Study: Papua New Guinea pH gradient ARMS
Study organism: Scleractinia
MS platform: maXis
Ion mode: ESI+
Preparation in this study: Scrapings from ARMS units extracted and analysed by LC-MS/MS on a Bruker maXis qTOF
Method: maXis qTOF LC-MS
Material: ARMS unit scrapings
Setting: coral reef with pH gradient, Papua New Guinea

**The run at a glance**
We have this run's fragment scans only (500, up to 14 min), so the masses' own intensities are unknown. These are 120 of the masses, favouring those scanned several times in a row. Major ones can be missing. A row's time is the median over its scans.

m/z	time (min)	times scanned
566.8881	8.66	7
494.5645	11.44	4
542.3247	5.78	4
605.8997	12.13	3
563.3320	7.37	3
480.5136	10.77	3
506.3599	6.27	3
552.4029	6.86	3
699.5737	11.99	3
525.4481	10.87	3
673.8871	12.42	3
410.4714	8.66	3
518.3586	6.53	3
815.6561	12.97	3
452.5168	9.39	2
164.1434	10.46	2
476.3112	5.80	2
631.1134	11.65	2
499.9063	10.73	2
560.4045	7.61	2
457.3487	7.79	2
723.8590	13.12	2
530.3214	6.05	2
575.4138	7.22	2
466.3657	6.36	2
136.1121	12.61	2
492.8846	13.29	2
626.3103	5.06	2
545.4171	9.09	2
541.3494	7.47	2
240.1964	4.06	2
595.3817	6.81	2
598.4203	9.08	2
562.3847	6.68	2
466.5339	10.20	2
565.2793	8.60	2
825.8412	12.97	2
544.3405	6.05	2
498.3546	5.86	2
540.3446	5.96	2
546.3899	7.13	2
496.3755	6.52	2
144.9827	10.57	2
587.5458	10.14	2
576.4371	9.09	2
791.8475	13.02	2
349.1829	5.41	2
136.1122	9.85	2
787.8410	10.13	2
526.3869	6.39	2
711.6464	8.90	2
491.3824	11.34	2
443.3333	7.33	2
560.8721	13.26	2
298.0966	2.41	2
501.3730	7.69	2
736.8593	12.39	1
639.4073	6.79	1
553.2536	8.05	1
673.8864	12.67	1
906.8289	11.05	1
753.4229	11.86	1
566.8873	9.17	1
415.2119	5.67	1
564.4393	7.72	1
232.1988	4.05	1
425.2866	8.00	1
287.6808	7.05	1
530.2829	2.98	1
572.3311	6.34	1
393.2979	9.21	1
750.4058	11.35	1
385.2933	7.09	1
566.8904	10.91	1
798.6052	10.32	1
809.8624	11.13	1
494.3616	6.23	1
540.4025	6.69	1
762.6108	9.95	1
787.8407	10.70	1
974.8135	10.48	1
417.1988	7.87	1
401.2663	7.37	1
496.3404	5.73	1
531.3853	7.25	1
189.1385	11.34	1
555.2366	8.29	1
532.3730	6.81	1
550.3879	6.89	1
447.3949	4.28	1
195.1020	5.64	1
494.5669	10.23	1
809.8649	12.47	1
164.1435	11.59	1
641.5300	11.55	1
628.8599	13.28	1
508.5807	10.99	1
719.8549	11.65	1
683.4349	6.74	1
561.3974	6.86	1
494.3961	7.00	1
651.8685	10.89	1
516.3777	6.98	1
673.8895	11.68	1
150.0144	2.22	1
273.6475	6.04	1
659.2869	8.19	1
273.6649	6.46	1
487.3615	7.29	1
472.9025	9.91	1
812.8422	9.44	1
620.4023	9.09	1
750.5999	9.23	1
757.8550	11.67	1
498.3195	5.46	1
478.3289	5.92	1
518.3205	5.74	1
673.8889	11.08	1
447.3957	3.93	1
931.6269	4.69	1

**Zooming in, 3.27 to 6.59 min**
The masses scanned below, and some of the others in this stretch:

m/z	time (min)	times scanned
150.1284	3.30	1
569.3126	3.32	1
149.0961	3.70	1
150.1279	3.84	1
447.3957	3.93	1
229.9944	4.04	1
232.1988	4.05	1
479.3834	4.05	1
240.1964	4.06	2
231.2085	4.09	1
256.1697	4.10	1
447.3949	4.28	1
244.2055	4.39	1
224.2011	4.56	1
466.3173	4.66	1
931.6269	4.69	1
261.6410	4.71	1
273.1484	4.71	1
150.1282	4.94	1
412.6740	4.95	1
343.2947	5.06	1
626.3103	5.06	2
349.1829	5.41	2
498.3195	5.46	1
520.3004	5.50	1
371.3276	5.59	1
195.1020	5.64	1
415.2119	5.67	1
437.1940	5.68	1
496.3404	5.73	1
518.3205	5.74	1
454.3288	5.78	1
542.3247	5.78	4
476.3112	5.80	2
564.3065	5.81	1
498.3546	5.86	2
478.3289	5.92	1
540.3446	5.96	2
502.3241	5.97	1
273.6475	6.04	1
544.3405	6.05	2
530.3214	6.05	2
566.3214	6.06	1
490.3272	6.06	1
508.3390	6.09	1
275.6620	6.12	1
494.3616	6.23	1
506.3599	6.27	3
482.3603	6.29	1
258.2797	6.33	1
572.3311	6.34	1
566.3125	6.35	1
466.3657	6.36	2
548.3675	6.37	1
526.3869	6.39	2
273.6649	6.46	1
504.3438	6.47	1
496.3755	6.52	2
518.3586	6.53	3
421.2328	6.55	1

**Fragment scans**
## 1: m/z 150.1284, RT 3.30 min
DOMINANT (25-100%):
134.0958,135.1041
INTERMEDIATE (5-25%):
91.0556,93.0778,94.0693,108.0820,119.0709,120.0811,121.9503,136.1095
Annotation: Composition C10H16N+; not identified further. Class: Pyridines and derivatives.

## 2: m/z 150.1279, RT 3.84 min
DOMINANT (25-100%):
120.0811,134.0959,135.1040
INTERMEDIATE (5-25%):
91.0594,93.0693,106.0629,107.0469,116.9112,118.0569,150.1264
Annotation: Composition C10H16N+; not identified further. Class: Pyridines and derivatives.

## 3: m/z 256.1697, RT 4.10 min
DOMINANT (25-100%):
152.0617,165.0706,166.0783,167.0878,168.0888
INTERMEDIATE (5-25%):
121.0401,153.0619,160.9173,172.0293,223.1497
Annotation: Composition C17H22NO+; not identified further. Some main peaks are unassigned, so the spectrum may be mixed.

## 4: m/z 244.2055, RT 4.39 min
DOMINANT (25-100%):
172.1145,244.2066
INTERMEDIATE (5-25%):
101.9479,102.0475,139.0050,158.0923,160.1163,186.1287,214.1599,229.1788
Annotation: Best ion formula, uncertain: C17H26N+. Some main peaks are unassigned, so the spectrum may be mixed.

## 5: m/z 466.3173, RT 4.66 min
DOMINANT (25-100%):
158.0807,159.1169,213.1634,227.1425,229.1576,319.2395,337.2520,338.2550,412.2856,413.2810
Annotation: glycocholic acid, CC(CCC(=O)NCC(=O)O)C1CCC2C3C(O)CC4CC(O)CCC4(C)C3CC(O)C12C or a close isomer (C26H43NO6, [M+H]+). Class: Steroids and steroid derivatives.
Structure candidates for C26H43NO6 [M+H]+, most likely first:
glycocholic acid, CC(CCC(=O)NCC(=O)O)C1CCC2C3C(O)CC4CC(O)CCC4(C)C3CC(O)C12C (44%)
CC(CCC(=O)NCC(=O)O)C1CCC2C3(O)CCC4CC(O)CCC4(C)C3CC(O)C12C (9%)
glycohyocholic acid, CC(CCC(=O)NCC(=O)O)C1CCC2C3C(O)C(O)C4CC(O)CCC4(C)C3CCC12C (3%)
other (44%)

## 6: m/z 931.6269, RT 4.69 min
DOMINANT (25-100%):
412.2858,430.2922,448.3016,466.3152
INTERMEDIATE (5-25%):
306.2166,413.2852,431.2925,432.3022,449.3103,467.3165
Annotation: Appears at about the same time as scan 5, and together they fit one molecule, C26H43NO6, as [M+H]+ there and [2M+H]+ here. That would make the ion C52H87N2O12+.

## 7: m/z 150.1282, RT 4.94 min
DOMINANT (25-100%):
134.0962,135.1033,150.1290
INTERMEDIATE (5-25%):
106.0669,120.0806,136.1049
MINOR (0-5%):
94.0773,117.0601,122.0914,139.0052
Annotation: Best ion formula, uncertain: C10H16N+.

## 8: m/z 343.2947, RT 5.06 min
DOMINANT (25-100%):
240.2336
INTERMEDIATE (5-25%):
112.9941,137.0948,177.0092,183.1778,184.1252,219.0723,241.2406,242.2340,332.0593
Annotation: Best ion formula, uncertain: C19H39N2O3+.

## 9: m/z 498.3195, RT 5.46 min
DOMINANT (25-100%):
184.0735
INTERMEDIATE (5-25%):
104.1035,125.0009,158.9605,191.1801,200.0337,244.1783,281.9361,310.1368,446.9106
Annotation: Best ion formula, uncertain: C23H49NO8P+.

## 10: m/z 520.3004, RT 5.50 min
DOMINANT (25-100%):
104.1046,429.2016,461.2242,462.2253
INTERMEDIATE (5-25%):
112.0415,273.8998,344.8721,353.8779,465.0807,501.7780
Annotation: Mass differences fit C3H9N to 461.2242. Best ion formula, uncertain: C23H48NNaO8P+. Another ion of the same compound would help confirm this.

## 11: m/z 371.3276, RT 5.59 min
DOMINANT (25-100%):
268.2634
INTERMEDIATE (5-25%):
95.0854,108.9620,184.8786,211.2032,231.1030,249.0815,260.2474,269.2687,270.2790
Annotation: Best ion formula, uncertain: C21H43N2O3+.

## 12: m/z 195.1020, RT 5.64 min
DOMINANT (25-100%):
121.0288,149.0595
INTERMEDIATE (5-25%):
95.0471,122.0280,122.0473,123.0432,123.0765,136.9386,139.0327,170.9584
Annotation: Mass differences fit C2H6O to 149.0595. C11H15O3+; most likely C11H14O3 as [M+H]+. No structure assigned.
Structure candidates for C11H14O3 [M+H]+, most likely first:
Butyl paraben, CCCCOC(=O)c1ccc(O)cc1 (15%)
Butyl salicylate, CCCCOC(=O)c1ccccc1O (3%)
Isobutyl salicylate, CC(C)COC(=O)c1ccccc1O (3%)
other (79%)

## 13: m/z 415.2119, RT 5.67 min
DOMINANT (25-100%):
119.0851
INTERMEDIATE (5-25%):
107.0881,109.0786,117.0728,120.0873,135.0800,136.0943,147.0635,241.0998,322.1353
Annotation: Best ion formula, uncertain: C24H31O6+.

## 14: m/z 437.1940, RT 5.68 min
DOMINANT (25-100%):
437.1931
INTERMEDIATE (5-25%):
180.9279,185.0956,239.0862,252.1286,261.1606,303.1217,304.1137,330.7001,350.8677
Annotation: Mass differences fit C6H8O6 to 261.1606. Best ion formula, uncertain: C24H30NaO6+. Another ion of the same compound would help confirm this.

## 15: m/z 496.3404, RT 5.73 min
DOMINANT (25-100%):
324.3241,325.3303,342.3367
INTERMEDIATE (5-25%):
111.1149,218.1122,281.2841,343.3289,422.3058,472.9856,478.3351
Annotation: Best ion formula, uncertain: C24H51NO7P+.

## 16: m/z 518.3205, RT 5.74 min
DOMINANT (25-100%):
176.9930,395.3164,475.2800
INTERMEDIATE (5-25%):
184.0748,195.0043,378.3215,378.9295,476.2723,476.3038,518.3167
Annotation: Mass differences fit C2H2O to 476.3038, C3H6 to 476.2723. Best ion formula, uncertain: C24H50NNaO7P+.

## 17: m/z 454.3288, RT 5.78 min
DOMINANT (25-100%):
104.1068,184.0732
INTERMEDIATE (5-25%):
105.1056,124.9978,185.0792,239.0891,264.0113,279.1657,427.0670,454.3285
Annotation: Tentatively the lipid LPC O-14:0 (C22H48NO6P, [M+H]+).

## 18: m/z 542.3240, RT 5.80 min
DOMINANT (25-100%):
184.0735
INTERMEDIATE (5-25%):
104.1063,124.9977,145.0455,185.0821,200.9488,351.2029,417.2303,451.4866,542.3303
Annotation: Tentatively the lipid LPC 20:5 (C28H48NO7P, [M+H]+).

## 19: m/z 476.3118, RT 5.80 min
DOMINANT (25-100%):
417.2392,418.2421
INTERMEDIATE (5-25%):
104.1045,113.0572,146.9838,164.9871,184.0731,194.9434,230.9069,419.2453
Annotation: Elutes with scan 17, and together they fit one molecule, C22H48NO6P, as [M+H]+ there and [M+Na]+ here. The ion is then C22H48NNaO6P+.

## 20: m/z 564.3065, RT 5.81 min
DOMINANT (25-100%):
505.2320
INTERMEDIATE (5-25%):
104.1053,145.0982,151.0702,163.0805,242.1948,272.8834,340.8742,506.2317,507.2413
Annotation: Appears at about the same time as scan 18, and the two masses fit one molecule, C28H48NO7P, as [M+H]+ there and [M+Na]+ here. Mass differences fit C3H9N to 505.2320. Tentatively the lipid LPC 20:5 (C28H48NO7P, [M+Na]+).

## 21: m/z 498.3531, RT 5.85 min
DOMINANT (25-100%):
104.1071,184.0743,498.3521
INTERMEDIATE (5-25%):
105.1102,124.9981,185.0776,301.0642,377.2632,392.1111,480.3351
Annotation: Best ion formula, uncertain: C24H53NO7P+. A better scan would help confirm this.

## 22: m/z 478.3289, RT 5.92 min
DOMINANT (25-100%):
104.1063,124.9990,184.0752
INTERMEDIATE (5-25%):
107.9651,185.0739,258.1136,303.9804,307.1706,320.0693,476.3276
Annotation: Best ion formula, uncertain: C24H49NO6P+. Class: Glycerophospholipids.

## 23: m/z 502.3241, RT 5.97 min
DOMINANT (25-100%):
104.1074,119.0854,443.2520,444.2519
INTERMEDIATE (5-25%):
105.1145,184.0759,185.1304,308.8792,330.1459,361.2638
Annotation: Mass differences fit C3H9N to 443.2520. Tentatively the lipid LPC O-16:1 (C24H50NO6P, [M+Na]+).

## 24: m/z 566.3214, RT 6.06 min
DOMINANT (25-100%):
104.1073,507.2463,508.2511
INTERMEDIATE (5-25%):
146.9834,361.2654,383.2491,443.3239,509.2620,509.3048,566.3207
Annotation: Mass differences fit C3H9N to 507.2463. Tentatively the lipid LPC 20:4 (C28H50NO7P, [M+Na]+).

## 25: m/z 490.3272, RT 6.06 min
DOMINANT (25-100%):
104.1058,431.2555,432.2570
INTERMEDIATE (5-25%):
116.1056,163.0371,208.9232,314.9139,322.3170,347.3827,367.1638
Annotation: Mass differences fit C3H9N to 431.2555. Tentatively the lipid LPC O-15:0 (C23H50NO6P, [M+Na]+).

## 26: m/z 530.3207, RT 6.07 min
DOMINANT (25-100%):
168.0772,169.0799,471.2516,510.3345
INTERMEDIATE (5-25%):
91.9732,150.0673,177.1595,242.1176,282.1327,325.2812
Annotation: Best ion formula, uncertain: C25H50NNaO7P+. A better scan would help confirm this.

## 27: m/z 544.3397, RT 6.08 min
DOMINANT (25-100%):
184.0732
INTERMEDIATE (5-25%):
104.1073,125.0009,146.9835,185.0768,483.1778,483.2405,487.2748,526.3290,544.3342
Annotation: Appears at about the same time as scan 24, and the two masses fit one molecule, C28H50NO7P, as [M+Na]+ there and [M+H]+ here. Tentatively the lipid LPC 20:4 (C28H50NO7P, [M+H]+).

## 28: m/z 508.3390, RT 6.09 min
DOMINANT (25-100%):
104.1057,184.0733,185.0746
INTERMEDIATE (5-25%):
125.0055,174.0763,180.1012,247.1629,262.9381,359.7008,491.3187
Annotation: Probably LPC 17:1, C25H50NO7P, as [M+H]+.

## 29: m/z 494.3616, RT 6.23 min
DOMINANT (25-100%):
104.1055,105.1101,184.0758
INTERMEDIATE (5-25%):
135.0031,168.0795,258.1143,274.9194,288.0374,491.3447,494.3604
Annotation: Probably LPC O-17:1, C25H52NO6P, as [M+H]+.

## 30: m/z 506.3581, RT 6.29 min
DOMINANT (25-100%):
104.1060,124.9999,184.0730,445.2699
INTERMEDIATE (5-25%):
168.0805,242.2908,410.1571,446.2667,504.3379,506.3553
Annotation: Best ion formula, uncertain: C26H53NO6P+. Class: Glycerophospholipids.

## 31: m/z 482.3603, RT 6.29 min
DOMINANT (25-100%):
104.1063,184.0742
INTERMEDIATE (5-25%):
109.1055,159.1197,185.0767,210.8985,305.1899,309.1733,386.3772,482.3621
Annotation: Probably LPC O-16:0, C24H52NO6P, as [M+H]+. A better scan would help confirm this.

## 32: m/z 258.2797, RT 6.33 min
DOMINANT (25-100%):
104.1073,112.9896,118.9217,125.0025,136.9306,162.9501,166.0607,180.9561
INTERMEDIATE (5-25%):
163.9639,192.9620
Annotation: Best ion formula, uncertain: C16H36NO+. Some main peaks are unassigned, so the spectrum may be mixed.

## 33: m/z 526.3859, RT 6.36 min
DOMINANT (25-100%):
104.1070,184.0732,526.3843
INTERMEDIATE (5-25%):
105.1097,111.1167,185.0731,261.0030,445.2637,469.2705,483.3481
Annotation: Composition C26H57NO7P+; not identified further.

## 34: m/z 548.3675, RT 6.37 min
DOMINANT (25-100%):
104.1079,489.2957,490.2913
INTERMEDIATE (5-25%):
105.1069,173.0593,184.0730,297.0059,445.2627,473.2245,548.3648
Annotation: Mass differences fit C3H9N to 489.2957. Best ion formula, uncertain: C28H55NO7P+. A better scan would help confirm this.

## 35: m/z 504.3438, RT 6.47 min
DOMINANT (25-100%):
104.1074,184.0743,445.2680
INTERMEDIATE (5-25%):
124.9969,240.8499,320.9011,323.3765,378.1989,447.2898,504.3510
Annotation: Mass differences fit C3H9N to 445.2680. Best ion formula, uncertain: C24H52NNaO6P+.

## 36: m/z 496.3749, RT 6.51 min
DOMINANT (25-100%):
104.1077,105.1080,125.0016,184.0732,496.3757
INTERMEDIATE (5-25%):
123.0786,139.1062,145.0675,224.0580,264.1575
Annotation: Tentatively the lipid LPC O-17:0 (C25H54NO6P, [M+H]+).

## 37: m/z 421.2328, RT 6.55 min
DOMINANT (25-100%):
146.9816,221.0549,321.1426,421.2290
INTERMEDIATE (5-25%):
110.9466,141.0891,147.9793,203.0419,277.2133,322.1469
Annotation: C18H39NaO7P+; most likely C18H39O7P as [M+Na]+. No structure assigned. Class: Organic phosphoric acids and derivatives.
Structure candidates for C18H39O7P [M+Na]+, most likely first:
Tri(butoxyethyl)phosphate, CCCCOCCOP(=O)(OCCOCCCC)OCCOCCCC (16%)
other (84%)

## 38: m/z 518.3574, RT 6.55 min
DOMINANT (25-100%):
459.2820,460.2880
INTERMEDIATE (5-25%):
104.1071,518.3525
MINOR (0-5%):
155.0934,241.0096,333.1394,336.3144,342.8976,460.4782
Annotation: Comes out with scan 36, and the two masses fit one molecule, C25H54NO6P, as [M+H]+ there and [M+Na]+ here. That would make the ion C25H54NNaO6P+.

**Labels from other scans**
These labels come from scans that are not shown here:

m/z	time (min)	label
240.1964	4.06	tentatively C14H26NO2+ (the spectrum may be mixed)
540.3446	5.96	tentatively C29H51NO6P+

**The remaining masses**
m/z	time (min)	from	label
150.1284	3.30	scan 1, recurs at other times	C10H16N+ (perhaps background, or a peak's tail)
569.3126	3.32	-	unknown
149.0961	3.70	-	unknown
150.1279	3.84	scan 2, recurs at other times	C10H16N+ (perhaps background, or a peak's tail)
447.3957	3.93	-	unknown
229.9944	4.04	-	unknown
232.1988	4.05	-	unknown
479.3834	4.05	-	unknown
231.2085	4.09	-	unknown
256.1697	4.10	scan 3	probably C17H22NO+ (the spectrum may be mixed)
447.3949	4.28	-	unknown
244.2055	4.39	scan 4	tentatively C17H26N+ (the spectrum may be mixed)
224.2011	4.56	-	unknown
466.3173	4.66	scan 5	glycocholic acid or an isomer, C26H43NO6 [M+H]+
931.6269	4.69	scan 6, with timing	probably [2M+H]+ of the molecule that gives 466.3173 (glycocholic acid or an isomer)
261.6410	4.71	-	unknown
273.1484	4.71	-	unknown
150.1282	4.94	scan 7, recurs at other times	tentatively C10H16N+ (perhaps background, or a peak's tail)
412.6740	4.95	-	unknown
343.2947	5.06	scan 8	tentatively C19H39N2O3+
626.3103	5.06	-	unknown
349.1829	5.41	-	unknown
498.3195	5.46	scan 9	tentatively C23H49NO8P+
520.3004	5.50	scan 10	tentatively C23H48NNaO8P+
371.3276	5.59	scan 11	tentatively C21H43N2O3+
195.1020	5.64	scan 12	probably C11H14O3 [M+H]+
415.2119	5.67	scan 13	tentatively C24H31O6+
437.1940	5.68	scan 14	tentatively C24H30NaO6+
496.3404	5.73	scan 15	tentatively C24H51NO7P+
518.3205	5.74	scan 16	tentatively C24H50NNaO7P+
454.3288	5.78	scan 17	tentatively LPC O-14:0, C22H48NO6P [M+H]+
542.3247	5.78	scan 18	tentatively LPC 20:5, C28H48NO7P [M+H]+
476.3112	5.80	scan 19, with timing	probably [M+Na]+ of the molecule that gives 454.3288 (tentatively LPC O-14:0)
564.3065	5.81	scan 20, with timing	probably [M+Na]+ of the molecule that gives 542.3247 (tentatively LPC 20:5)
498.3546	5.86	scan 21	tentatively C24H53NO7P+
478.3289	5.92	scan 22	tentatively C24H49NO6P+
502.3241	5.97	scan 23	tentatively LPC O-16:1, C24H50NO6P [M+Na]+
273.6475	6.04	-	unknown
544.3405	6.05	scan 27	tentatively LPC 20:4, C28H50NO7P [M+H]+
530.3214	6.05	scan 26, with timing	probably [M+Na]+ of the molecule that gives 508.3390 (likely LPC 17:1)
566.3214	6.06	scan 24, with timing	probably [M+Na]+ of the molecule that gives 544.3405 (tentatively LPC 20:4)
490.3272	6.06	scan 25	tentatively LPC O-15:0, C23H50NO6P [M+Na]+
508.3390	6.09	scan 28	likely LPC 17:1, C25H50NO7P [M+H]+
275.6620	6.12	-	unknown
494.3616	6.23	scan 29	likely LPC O-17:1, C25H52NO6P [M+H]+
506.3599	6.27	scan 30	tentatively C26H53NO6P+
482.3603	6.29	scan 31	likely LPC O-16:0, C24H52NO6P [M+H]+
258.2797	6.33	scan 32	tentatively C16H36NO+ (the spectrum may be mixed)
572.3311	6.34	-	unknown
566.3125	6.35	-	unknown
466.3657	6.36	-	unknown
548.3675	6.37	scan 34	tentatively C28H55NO7P+
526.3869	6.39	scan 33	C26H57NO7P+
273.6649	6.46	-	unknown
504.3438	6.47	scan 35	tentatively C24H52NNaO6P+
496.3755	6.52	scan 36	tentatively LPC O-17:0, C25H54NO6P [M+H]+
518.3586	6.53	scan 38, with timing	probably [M+Na]+ of the molecule that gives 496.3755 (tentatively LPC O-17:0)
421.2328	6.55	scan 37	probably C18H39O7P [M+Na]+

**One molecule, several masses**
- At 4.66 min, 2 masses probably come from one molecule, glycocholic acid or an isomer (C26H43NO6): 466.3173 [M+H]+ and 931.6269 [2M+H]+.
- At 5.78 min, 2 masses probably come from one molecule, tentatively LPC O-14:0 (C22H48NO6P): 454.3288 [M+H]+ and 476.3112 [M+Na]+.
- At 5.78 min, 2 masses probably come from one molecule, tentatively LPC 20:5 (C28H48NO7P): 542.3247 [M+H]+ and 564.3065 [M+Na]+.
- At 6.05 min, 2 masses probably come from one molecule, tentatively LPC 20:4 (C28H50NO7P): 544.3405 [M+H]+ and 566.3214 [M+Na]+.
- At 6.09 min, 2 masses probably come from one molecule, likely LPC 17:1 (C25H50NO7P): 508.3390 [M+H]+ and 530.3214 [M+Na]+.
- At 6.52 min, 2 masses probably come from one molecule, tentatively LPC O-17:0 (C25H54NO6P): 496.3755 [M+H]+ and 518.3586 [M+Na]+.